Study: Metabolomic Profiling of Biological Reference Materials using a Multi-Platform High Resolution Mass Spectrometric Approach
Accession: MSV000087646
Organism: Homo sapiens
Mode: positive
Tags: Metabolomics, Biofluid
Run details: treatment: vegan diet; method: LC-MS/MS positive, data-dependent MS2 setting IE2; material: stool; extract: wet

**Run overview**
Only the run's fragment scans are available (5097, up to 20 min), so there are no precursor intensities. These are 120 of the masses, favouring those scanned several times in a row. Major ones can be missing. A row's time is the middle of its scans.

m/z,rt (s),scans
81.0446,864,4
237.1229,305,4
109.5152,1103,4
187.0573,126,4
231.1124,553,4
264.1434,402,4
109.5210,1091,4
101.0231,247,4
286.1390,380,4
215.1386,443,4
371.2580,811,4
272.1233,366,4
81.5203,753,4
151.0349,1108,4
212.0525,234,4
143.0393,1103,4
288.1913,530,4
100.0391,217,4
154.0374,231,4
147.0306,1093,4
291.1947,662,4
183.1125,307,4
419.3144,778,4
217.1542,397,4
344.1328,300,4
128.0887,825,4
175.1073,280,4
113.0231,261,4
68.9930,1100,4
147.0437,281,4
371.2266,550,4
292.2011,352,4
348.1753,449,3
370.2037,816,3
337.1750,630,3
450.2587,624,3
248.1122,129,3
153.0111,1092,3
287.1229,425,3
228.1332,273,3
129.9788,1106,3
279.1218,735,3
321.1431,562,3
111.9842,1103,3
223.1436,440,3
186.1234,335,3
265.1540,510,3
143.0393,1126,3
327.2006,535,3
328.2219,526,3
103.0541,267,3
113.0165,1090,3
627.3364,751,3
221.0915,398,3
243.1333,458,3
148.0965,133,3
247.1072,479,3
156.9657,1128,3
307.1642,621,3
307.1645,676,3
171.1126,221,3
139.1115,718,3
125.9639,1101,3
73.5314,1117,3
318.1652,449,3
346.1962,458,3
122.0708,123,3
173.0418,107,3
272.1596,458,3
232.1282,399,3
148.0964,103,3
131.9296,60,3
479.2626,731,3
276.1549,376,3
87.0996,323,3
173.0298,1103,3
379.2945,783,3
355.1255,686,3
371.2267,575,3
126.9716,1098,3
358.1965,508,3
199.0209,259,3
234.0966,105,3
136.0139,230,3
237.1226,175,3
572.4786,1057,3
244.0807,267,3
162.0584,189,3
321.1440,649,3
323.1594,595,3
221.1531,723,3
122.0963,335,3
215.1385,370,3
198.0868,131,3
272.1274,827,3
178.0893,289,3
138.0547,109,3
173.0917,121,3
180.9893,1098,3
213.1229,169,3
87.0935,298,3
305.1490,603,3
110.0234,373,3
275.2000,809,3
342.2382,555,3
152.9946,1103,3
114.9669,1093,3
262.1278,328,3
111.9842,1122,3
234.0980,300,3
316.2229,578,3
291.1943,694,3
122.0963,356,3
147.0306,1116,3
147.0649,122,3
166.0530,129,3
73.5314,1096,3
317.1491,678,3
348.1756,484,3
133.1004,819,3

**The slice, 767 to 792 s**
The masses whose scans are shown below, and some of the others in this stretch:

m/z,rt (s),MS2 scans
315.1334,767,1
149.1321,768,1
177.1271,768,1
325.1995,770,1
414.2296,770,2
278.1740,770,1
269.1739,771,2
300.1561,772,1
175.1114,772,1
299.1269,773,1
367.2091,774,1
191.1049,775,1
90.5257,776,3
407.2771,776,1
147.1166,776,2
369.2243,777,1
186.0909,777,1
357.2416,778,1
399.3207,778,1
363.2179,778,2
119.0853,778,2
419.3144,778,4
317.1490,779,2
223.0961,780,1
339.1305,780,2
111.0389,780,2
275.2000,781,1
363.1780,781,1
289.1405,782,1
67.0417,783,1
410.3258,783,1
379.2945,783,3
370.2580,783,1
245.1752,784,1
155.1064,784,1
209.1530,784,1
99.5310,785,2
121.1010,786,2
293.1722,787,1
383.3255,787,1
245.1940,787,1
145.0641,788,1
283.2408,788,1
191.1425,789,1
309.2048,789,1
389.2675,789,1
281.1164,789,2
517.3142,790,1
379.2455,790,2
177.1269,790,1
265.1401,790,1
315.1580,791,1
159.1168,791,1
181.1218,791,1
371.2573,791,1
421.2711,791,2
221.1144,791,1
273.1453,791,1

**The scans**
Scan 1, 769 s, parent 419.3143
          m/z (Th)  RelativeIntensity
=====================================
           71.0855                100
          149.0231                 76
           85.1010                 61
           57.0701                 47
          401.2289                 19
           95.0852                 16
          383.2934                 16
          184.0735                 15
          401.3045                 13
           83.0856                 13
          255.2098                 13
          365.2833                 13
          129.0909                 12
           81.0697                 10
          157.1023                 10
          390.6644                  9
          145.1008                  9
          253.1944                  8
Composition C26H43O4+; not identified further. Confidence 1.00. Class: Benzene and substituted derivatives.
Peak formulas, by exact mass:
- 57.0701 C4H9+
- 71.0855 C5H11+
- 81.0697 C6H9+
- 83.0856 C6H11+
- 85.1010 C6H13+
- 95.0852 C7H11+
- 129.0909 C7H13O2+
- 145.1008 C11H13+
- 149.0231 C8H5O3+
- 255.2098 C19H27+
- 365.2833 C26H37O+
- 383.2934 C26H39O2+
- 401.3045 C26H41O3+

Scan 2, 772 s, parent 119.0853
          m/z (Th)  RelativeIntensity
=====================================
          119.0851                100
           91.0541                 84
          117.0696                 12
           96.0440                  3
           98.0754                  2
Composition C9H11+; not identified further. Confidence 1.00.
Peak formulas, by exact mass:
- 91.0541 C7H7+
- 119.0851 C9H11+ precursor

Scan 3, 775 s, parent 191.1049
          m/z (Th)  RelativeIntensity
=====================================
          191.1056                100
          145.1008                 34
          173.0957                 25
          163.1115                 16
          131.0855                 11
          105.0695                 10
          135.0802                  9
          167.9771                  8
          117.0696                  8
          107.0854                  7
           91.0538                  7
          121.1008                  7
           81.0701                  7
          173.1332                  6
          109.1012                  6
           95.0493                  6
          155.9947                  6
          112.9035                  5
Small ions: 163.1115 C11H15O+, 145.1008 C11H13+, 135.0802 C9H11O+, 131.0855 C10H11+, 121.1008 C9H13+, 117.0696 C9H9+, 109.1012 C8H13+, 107.0854 C8H11+, 105.0695 C8H9+, 95.0493 C6H7O+, 91.0538 C7H7+, 81.0701 C6H9+. Often a marker: 91.0538 (benzyl or tropylium); isomers are possible. Formula: undetermined. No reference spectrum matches.

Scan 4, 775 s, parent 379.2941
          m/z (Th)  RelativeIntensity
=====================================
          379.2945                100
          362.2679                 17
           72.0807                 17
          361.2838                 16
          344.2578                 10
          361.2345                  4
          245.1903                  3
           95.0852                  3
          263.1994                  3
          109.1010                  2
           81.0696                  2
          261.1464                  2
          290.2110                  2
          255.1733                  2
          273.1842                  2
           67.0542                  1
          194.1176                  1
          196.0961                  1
C22H39N2O3+; most likely C22H38N2O3 as [M+H]+. No structure assigned. Confidence 0.80.
Peak formulas, by exact mass:
- 67.0542 C5H7+
- 72.0807 C4H10N+
- 81.0696 C6H9+
- 95.0852 C7H11+
- 109.1010 C8H13+
- 194.1176 C11H16NO2+
- 196.0961 C10H14NO3+
- 245.1903 C17H25O+
- 263.1994 C17H27O2+
- 290.2110 C18H28NO2+
- 344.2578 C22H34NO2+
- 361.2838 C22H37N2O2+
- 362.2679 C22H36NO3+
- 379.2945 C22H39N2O3+ precursor

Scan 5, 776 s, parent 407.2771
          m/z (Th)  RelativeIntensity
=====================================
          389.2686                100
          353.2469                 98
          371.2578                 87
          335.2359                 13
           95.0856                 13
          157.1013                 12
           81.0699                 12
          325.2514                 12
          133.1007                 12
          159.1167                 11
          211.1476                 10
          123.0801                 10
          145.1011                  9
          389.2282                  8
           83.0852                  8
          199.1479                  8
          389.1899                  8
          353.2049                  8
Composition C24H39O5+; not identified further. Confidence 1.00. Class: Steroids and steroid derivatives.
Peak formulas, by exact mass:
- 81.0699 C6H9+
- 83.0852 C6H11+
- 95.0856 C7H11+
- 123.0801 C8H11O+
- 133.1007 C10H13+
- 145.1011 C11H13+
- 157.1013 C12H13+
- 159.1167 C12H15+
- 199.1479 C15H19+
- 211.1476 C16H19+
- 325.2514 C23H33O+
- 335.2359 C24H31O+
- 353.2469 C24H33O2+
- 371.2578 C24H35O3+
- 389.2686 C24H37O4+

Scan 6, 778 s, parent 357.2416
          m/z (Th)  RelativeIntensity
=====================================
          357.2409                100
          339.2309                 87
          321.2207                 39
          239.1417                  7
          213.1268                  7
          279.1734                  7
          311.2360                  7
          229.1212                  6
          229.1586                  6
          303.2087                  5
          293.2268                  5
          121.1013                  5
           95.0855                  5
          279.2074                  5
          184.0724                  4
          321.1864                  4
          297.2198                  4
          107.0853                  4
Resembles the [M+H-H2O]+ spectrum of 12-Ketolithocholic acid (CC(CCC(=O)O)C1CCC2C3CCC4CC(O)CCC4(C)C3CC(=O)C12C, m/z 373.2737); the precursor differs by -CH4. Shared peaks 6, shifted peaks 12. That gives C23H33O3+. The formula is firmer than the structure.
Peak formulas, by exact mass:
- 95.0855 C7H11+
- 107.0853 C8H11+
- 121.1013 C9H13+
- 213.1268 C15H17O+
- 229.1586 C16H21O+
- 239.1417 C17H19O+
- 293.2268 C22H29+
- 311.2360 C22H31O+
- 321.2207 C23H29O+
- 339.2309 C23H31O2+
- 357.2409 C23H33O3+ precursor

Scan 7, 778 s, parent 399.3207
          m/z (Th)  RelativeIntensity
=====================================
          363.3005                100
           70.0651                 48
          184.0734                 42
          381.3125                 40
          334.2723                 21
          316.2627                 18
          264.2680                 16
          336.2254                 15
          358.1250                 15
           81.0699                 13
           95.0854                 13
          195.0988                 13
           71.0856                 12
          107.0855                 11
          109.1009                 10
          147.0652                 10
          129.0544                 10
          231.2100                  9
Formula only (level 4): C22H42N2O4, [M+H]+.
Peak formulas, by exact mass:
- 70.0651 C4H8N+
- 71.0856 C5H11+
- 81.0699 C6H9+
- 95.0854 C7H11+
- 107.0855 C8H11+
- 109.1009 C8H13+
- 129.0544 C6H9O3+
- 147.0652 C6H11O4+
- 264.2680 C18H34N+
- 316.2627 C21H34NO+
- 334.2723 C21H36NO2+
- 363.3005 C22H39N2O2+

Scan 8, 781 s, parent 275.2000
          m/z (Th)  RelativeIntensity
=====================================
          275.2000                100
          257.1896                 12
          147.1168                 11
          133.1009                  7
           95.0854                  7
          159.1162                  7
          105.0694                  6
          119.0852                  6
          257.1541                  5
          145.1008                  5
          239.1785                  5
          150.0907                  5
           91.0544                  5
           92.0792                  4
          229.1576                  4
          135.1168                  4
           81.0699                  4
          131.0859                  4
Composition C18H27O2+; not identified further. Confidence 1.00.
Peak formulas, by exact mass:
- 81.0699 C6H9+
- 91.0544 C7H7+
- 95.0854 C7H11+
- 105.0694 C8H9+
- 119.0852 C9H11+
- 131.0859 C10H11+
- 133.1009 C10H13+
- 135.1168 C10H15+
- 145.1008 C11H13+
- 147.1168 C11H15+
- 159.1162 C12H15+
- 229.1576 C16H21O+
- 239.1785 C18H23+
- 257.1896 C18H25O+
- 275.2000 C18H27O2+ precursor

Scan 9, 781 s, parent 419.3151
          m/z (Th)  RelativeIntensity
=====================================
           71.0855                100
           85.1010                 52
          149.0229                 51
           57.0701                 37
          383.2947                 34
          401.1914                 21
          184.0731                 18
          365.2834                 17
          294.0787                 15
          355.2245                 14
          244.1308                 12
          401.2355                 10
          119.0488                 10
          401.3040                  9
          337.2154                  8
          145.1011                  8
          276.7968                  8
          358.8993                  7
Composition C26H43O4+; not identified further. Confidence 1.00. Class: Benzene and substituted derivatives.
Peak formulas, by exact mass:
- 57.0701 C4H9+
- 71.0855 C5H11+
- 85.1010 C6H13+
- 119.0488 C8H7O+
- 145.1011 C11H13+
- 149.0229 C8H5O3+
- 365.2834 C26H37O+
- 383.2947 C26H39O2+
- 401.3040 C26H41O3+

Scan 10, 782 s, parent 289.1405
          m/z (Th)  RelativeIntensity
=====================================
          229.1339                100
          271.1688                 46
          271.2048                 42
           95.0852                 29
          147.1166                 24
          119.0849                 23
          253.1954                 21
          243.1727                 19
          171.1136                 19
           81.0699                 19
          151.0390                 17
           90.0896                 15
Best ion formula, uncertain: C15H22NaO4+. Another ion of the same compound would help confirm this.

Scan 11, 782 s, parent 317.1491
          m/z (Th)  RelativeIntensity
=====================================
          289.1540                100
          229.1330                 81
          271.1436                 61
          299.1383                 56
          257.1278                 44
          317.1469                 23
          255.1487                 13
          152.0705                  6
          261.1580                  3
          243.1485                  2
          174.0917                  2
C17H21N2O4+; most likely C17H20N2O4 as [M+H]+. No structure assigned. Confidence 0.86. Class: Tetrapyrroles and derivatives.
Possible structures for C17H20N2O4 [M+H]+ (probability):
- CCC1=C(C)C(=O)NC1=Cc1[nH]c(C=O)c(CCC(=O)O)c1C (in silico): 0.11
- CCC1=C(C)C(=Cc2[nH]c(C=O)c(CCC(=O)O)c2C)NC1=O (in silico): 0.05
- none of these: 0.84
Peak formulas, by exact mass:
- 152.0705 C8H10NO2+
- 229.1330 C14H17N2O+
- 255.1487 C16H19N2O+
- 257.1278 C15H17N2O2+
- 271.1436 C16H19N2O2+
- 289.1540 C16H21N2O3+
- 299.1383 C17H19N2O3+
- 317.1469 C17H21N2O4+ precursor

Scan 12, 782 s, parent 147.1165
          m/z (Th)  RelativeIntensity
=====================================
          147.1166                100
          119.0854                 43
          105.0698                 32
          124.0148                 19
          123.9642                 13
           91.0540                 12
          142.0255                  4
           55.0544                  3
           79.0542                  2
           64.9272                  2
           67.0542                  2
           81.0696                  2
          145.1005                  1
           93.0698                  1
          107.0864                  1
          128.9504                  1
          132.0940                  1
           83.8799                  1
Composition C11H15+; not identified further. Confidence 1.00.
Peak formulas, by exact mass:
- 55.0544 C4H7+
- 79.0542 C6H7+
- 91.0540 C7H7+
- 105.0698 C8H9+
- 119.0854 C9H11+
- 147.1166 C11H15+ precursor

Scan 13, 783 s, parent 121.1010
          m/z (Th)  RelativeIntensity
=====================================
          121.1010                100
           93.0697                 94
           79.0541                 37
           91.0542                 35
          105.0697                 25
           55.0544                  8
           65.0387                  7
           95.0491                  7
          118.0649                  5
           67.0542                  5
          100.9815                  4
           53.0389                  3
Composition C9H13+; not identified further. Confidence 1.00.
Peak formulas, by exact mass:
- 55.0544 C4H7+
- 65.0387 C5H5+
- 67.0542 C5H7+
- 79.0541 C6H7+
- 91.0542 C7H7+
- 93.0697 C7H9+
- 105.0697 C8H9+
- 121.1010 C9H13+ precursor

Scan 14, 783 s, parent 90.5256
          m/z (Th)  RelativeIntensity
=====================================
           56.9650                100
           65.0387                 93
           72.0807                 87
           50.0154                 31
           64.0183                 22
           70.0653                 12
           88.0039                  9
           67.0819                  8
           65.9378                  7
Formula: undetermined. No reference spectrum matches.

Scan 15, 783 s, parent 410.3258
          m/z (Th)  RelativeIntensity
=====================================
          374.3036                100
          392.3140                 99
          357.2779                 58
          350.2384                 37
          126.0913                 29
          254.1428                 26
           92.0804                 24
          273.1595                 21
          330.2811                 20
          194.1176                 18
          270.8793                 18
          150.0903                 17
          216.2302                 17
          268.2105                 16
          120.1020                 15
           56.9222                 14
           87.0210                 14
Composition C24H44NO4+; not identified further. Confidence 0.98.
Peak formulas, by exact mass:
- 120.1020 C5H14NO2+
- 126.0913 C7H12NO+
- 150.0903 C9H12NO+
- 194.1176 C11H16NO2+
- 357.2779 C24H37O2+
- 374.3036 C24H40NO2+
- 392.3140 C24H42NO3+

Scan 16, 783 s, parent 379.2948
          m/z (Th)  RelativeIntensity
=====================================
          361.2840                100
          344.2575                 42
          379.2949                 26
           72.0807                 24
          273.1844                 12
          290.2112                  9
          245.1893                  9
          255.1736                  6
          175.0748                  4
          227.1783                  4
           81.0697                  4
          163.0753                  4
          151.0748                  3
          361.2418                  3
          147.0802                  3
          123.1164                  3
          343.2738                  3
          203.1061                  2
C22H39N2O3+; most likely C22H38N2O3 as [M+H]+. No structure assigned. Confidence 0.89.
Peak formulas, by exact mass:
- 72.0807 C4H10N+
- 245.1893 C17H25O+
- 290.2112 C18H28NO2+
- 344.2575 C22H34NO2+
- 361.2840 C22H37N2O2+
- 379.2949 C22H39N2O3+ precursor

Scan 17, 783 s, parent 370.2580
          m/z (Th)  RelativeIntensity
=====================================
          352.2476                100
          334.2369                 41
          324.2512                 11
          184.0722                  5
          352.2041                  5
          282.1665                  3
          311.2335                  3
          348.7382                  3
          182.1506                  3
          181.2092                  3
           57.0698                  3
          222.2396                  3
C20H36NO5+; most likely C20H35NO5 as [M+H]+. No structure assigned. Confidence 0.82.
Peak formulas, by exact mass:
- 334.2369 C20H32NO3+
- 352.2476 C20H34NO4+

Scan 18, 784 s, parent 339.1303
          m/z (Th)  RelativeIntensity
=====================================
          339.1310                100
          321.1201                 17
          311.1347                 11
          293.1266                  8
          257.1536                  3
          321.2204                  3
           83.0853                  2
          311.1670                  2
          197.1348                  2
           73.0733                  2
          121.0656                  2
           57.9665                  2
Elutes with scan 11, and together they fit one molecule, C17H20N2O4, as [M+H]+ there and [M+Na]+ here. That would make the ion C17H20N2NaO4+.
Peak formulas, by exact mass:
- 83.0853 C6H11+
- 121.0656 C8H9O+
- 293.1266 C16H18N2NaO2+
- 321.1201 C17H18N2NaO3+
- 339.1310 C17H20N2NaO4+ precursor

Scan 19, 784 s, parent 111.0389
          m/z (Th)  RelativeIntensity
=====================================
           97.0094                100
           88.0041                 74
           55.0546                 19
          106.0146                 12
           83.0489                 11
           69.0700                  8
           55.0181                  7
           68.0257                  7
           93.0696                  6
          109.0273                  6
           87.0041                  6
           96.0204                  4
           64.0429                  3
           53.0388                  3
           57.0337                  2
Formula: undetermined. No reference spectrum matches.

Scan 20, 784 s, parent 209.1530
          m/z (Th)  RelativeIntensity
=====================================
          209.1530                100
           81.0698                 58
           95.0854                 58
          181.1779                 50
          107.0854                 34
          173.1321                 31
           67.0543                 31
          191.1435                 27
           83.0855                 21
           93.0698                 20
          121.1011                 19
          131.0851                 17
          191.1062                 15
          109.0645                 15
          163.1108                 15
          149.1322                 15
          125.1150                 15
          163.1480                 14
Composition C13H21O2+; not identified further. Confidence 1.00.
Peak formulas, by exact mass:
- 67.0543 C5H7+
- 81.0698 C6H9+
- 83.0855 C6H11+
- 93.0698 C7H9+
- 95.0854 C7H11+
- 107.0854 C8H11+
- 109.0645 C7H9O+
- 121.1011 C9H13+
- 131.0851 C10H11+
- 149.1322 C11H17+
- 163.1108 C11H15O+
- 163.1480 C12H19+
- 173.1321 C13H17+
- 191.1435 C13H19O+
- 209.1530 C13H21O2+ precursor

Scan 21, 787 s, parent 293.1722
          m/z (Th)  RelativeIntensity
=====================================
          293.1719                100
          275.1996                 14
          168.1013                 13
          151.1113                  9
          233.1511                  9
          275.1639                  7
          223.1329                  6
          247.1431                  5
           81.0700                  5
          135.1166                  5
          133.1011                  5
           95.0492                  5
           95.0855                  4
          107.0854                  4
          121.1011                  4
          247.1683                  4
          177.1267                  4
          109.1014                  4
Precursor loses C2H4O2 to 233.1511. Small ions: 151.1113 C10H15O+, 135.1166 C10H15+, 121.1011 C9H13+, 109.1014 C8H13+, 107.0854 C8H11+, 95.0855 C7H11+, 95.0492 C6H7O+, 81.0700 C6H9+. Formula: undetermined. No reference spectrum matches.

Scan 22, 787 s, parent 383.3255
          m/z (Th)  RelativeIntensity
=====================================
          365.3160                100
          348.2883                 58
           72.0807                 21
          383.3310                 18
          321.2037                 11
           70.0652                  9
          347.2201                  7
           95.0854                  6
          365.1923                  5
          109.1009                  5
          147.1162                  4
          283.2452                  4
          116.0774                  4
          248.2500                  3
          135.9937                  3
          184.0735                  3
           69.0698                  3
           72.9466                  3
C22H43N2O3+; most likely C22H42N2O3 as [M+H]+. No structure assigned. Confidence 0.95.
Peak formulas, by exact mass:
- 70.0652 C4H8N+
- 72.0807 C4H10N+
- 95.0854 C7H11+
- 109.1009 C8H13+
- 147.1162 C11H15+
- 348.2883 C22H38NO2+
- 365.3160 C22H41N2O2+

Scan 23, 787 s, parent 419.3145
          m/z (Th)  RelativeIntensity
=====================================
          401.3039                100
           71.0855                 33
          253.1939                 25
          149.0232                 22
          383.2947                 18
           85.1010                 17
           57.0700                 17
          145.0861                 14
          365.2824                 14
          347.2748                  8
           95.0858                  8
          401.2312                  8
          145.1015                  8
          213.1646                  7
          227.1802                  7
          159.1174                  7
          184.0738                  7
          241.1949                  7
Composition C26H43O4+; not identified further. Confidence 0.98.
Peak formulas, by exact mass:
- 57.0700 C4H9+
- 71.0855 C5H11+
- 85.1010 C6H13+
- 95.0858 C7H11+
- 145.0861 C7H13O3+
- 145.1015 C11H13+
- 149.0232 C8H5O3+
- 159.1174 C12H15+
- 241.1949 C18H25+
- 365.2824 C26H37O+
- 383.2947 C26H39O2+
- 401.3039 C26H41O3+

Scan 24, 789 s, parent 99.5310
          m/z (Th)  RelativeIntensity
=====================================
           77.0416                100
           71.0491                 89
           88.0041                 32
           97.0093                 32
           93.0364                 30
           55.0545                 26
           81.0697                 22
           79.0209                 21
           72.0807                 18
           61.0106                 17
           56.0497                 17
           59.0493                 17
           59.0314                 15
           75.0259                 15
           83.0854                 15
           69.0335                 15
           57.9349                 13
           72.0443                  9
Formula: undetermined. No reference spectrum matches.

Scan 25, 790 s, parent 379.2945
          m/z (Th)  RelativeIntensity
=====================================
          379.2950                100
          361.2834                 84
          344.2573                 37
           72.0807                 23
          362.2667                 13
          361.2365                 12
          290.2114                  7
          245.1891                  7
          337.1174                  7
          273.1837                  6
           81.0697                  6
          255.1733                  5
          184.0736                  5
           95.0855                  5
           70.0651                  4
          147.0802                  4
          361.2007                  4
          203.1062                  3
C22H39N2O3+; most likely C22H38N2O3 as [M+H]+. No structure assigned. Confidence 0.86.
Peak formulas, by exact mass:
- 70.0651 C4H8N+
- 72.0807 C4H10N+
- 81.0697 C6H9+
- 95.0855 C7H11+
- 147.0802 C10H11O+
- 245.1891 C17H25O+
- 290.2114 C18H28NO2+
- 344.2573 C22H34NO2+
- 361.2834 C22H37N2O2+
- 379.2950 C22H39N2O3+ precursor

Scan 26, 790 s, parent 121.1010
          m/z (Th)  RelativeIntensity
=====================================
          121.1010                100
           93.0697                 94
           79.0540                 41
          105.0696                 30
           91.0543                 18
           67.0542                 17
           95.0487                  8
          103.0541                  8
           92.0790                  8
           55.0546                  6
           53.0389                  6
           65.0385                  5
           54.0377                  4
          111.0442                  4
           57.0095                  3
Composition C9H13+; not identified further. Confidence 1.00.
Peak formulas, by exact mass:
- 53.0389 C4H5+
- 55.0546 C4H7+
- 65.0385 C5H5+
- 67.0542 C5H7+
- 79.0540 C6H7+
- 91.0543 C7H7+
- 93.0697 C7H9+
- 105.0696 C8H9+
- 121.1010 C9H13+ precursor

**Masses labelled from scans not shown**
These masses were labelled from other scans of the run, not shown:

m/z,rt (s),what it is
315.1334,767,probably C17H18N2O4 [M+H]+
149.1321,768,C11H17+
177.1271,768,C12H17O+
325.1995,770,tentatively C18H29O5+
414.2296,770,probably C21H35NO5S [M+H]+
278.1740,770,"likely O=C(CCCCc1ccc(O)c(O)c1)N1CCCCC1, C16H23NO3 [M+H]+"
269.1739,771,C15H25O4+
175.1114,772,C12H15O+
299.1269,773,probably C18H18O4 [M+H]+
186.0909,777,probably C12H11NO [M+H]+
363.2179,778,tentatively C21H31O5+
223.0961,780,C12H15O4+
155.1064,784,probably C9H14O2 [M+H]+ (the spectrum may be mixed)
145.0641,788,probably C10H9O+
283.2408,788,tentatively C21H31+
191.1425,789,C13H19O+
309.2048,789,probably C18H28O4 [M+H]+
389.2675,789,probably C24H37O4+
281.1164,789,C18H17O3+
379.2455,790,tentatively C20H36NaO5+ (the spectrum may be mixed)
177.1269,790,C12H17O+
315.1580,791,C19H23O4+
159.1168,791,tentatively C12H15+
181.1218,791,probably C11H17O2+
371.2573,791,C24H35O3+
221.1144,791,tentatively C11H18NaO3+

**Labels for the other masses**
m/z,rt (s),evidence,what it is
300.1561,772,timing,probably [M+Na]+ of the molecule that gives 278.1740 (likely O=C(CCCCc1ccc(O)c(O)c1)N1CCCCC1)
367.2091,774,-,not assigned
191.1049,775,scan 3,not assigned
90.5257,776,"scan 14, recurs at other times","not assigned (perhaps background, or a peak's tail)"
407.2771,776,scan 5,C24H39O5+
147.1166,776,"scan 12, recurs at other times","C11H15+ (perhaps background, or a peak's tail)"
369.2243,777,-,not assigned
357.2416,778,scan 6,C23H33O3+
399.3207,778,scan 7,probably C22H42N2O4 [M+H]+
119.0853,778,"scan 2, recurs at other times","C9H11+ (perhaps background, or a peak's tail)"
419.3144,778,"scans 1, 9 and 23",C26H43O4+
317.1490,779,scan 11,probably C17H20N2O4 [M+H]+
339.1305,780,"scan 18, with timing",probably [M+Na]+ of the molecule that gives 317.1490 (C17H20N2O4)
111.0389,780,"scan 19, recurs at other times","not assigned (perhaps background, or a peak's tail)"
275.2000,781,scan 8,C18H27O2+
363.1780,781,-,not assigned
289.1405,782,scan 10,tentatively C15H22NaO4+
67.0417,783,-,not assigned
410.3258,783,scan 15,C24H44NO4+
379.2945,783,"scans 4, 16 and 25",probably C22H38N2O3 [M+H]+
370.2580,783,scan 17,probably C20H35NO5 [M+H]+
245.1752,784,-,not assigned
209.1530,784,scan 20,C13H21O2+
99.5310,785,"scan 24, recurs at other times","not assigned (perhaps background, or a peak's tail)"
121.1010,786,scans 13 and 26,C9H13+
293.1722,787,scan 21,not assigned
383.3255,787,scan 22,probably C22H42N2O3 [M+H]+
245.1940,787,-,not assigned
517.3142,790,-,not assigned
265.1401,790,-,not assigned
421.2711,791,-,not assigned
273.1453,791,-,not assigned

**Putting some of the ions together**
- At 770 s, 2 masses probably come from one molecule, likely O=C(CCCCc1ccc(O)c(O)c1)N1CCCCC1 (C16H23NO3): 278.1740 [M+H]+ and 300.1561 [M+Na]+.
- At 779 s, 2 masses probably come from one molecule, C17H20N2O4: 317.1490 [M+H]+ and 339.1305 [M+Na]+.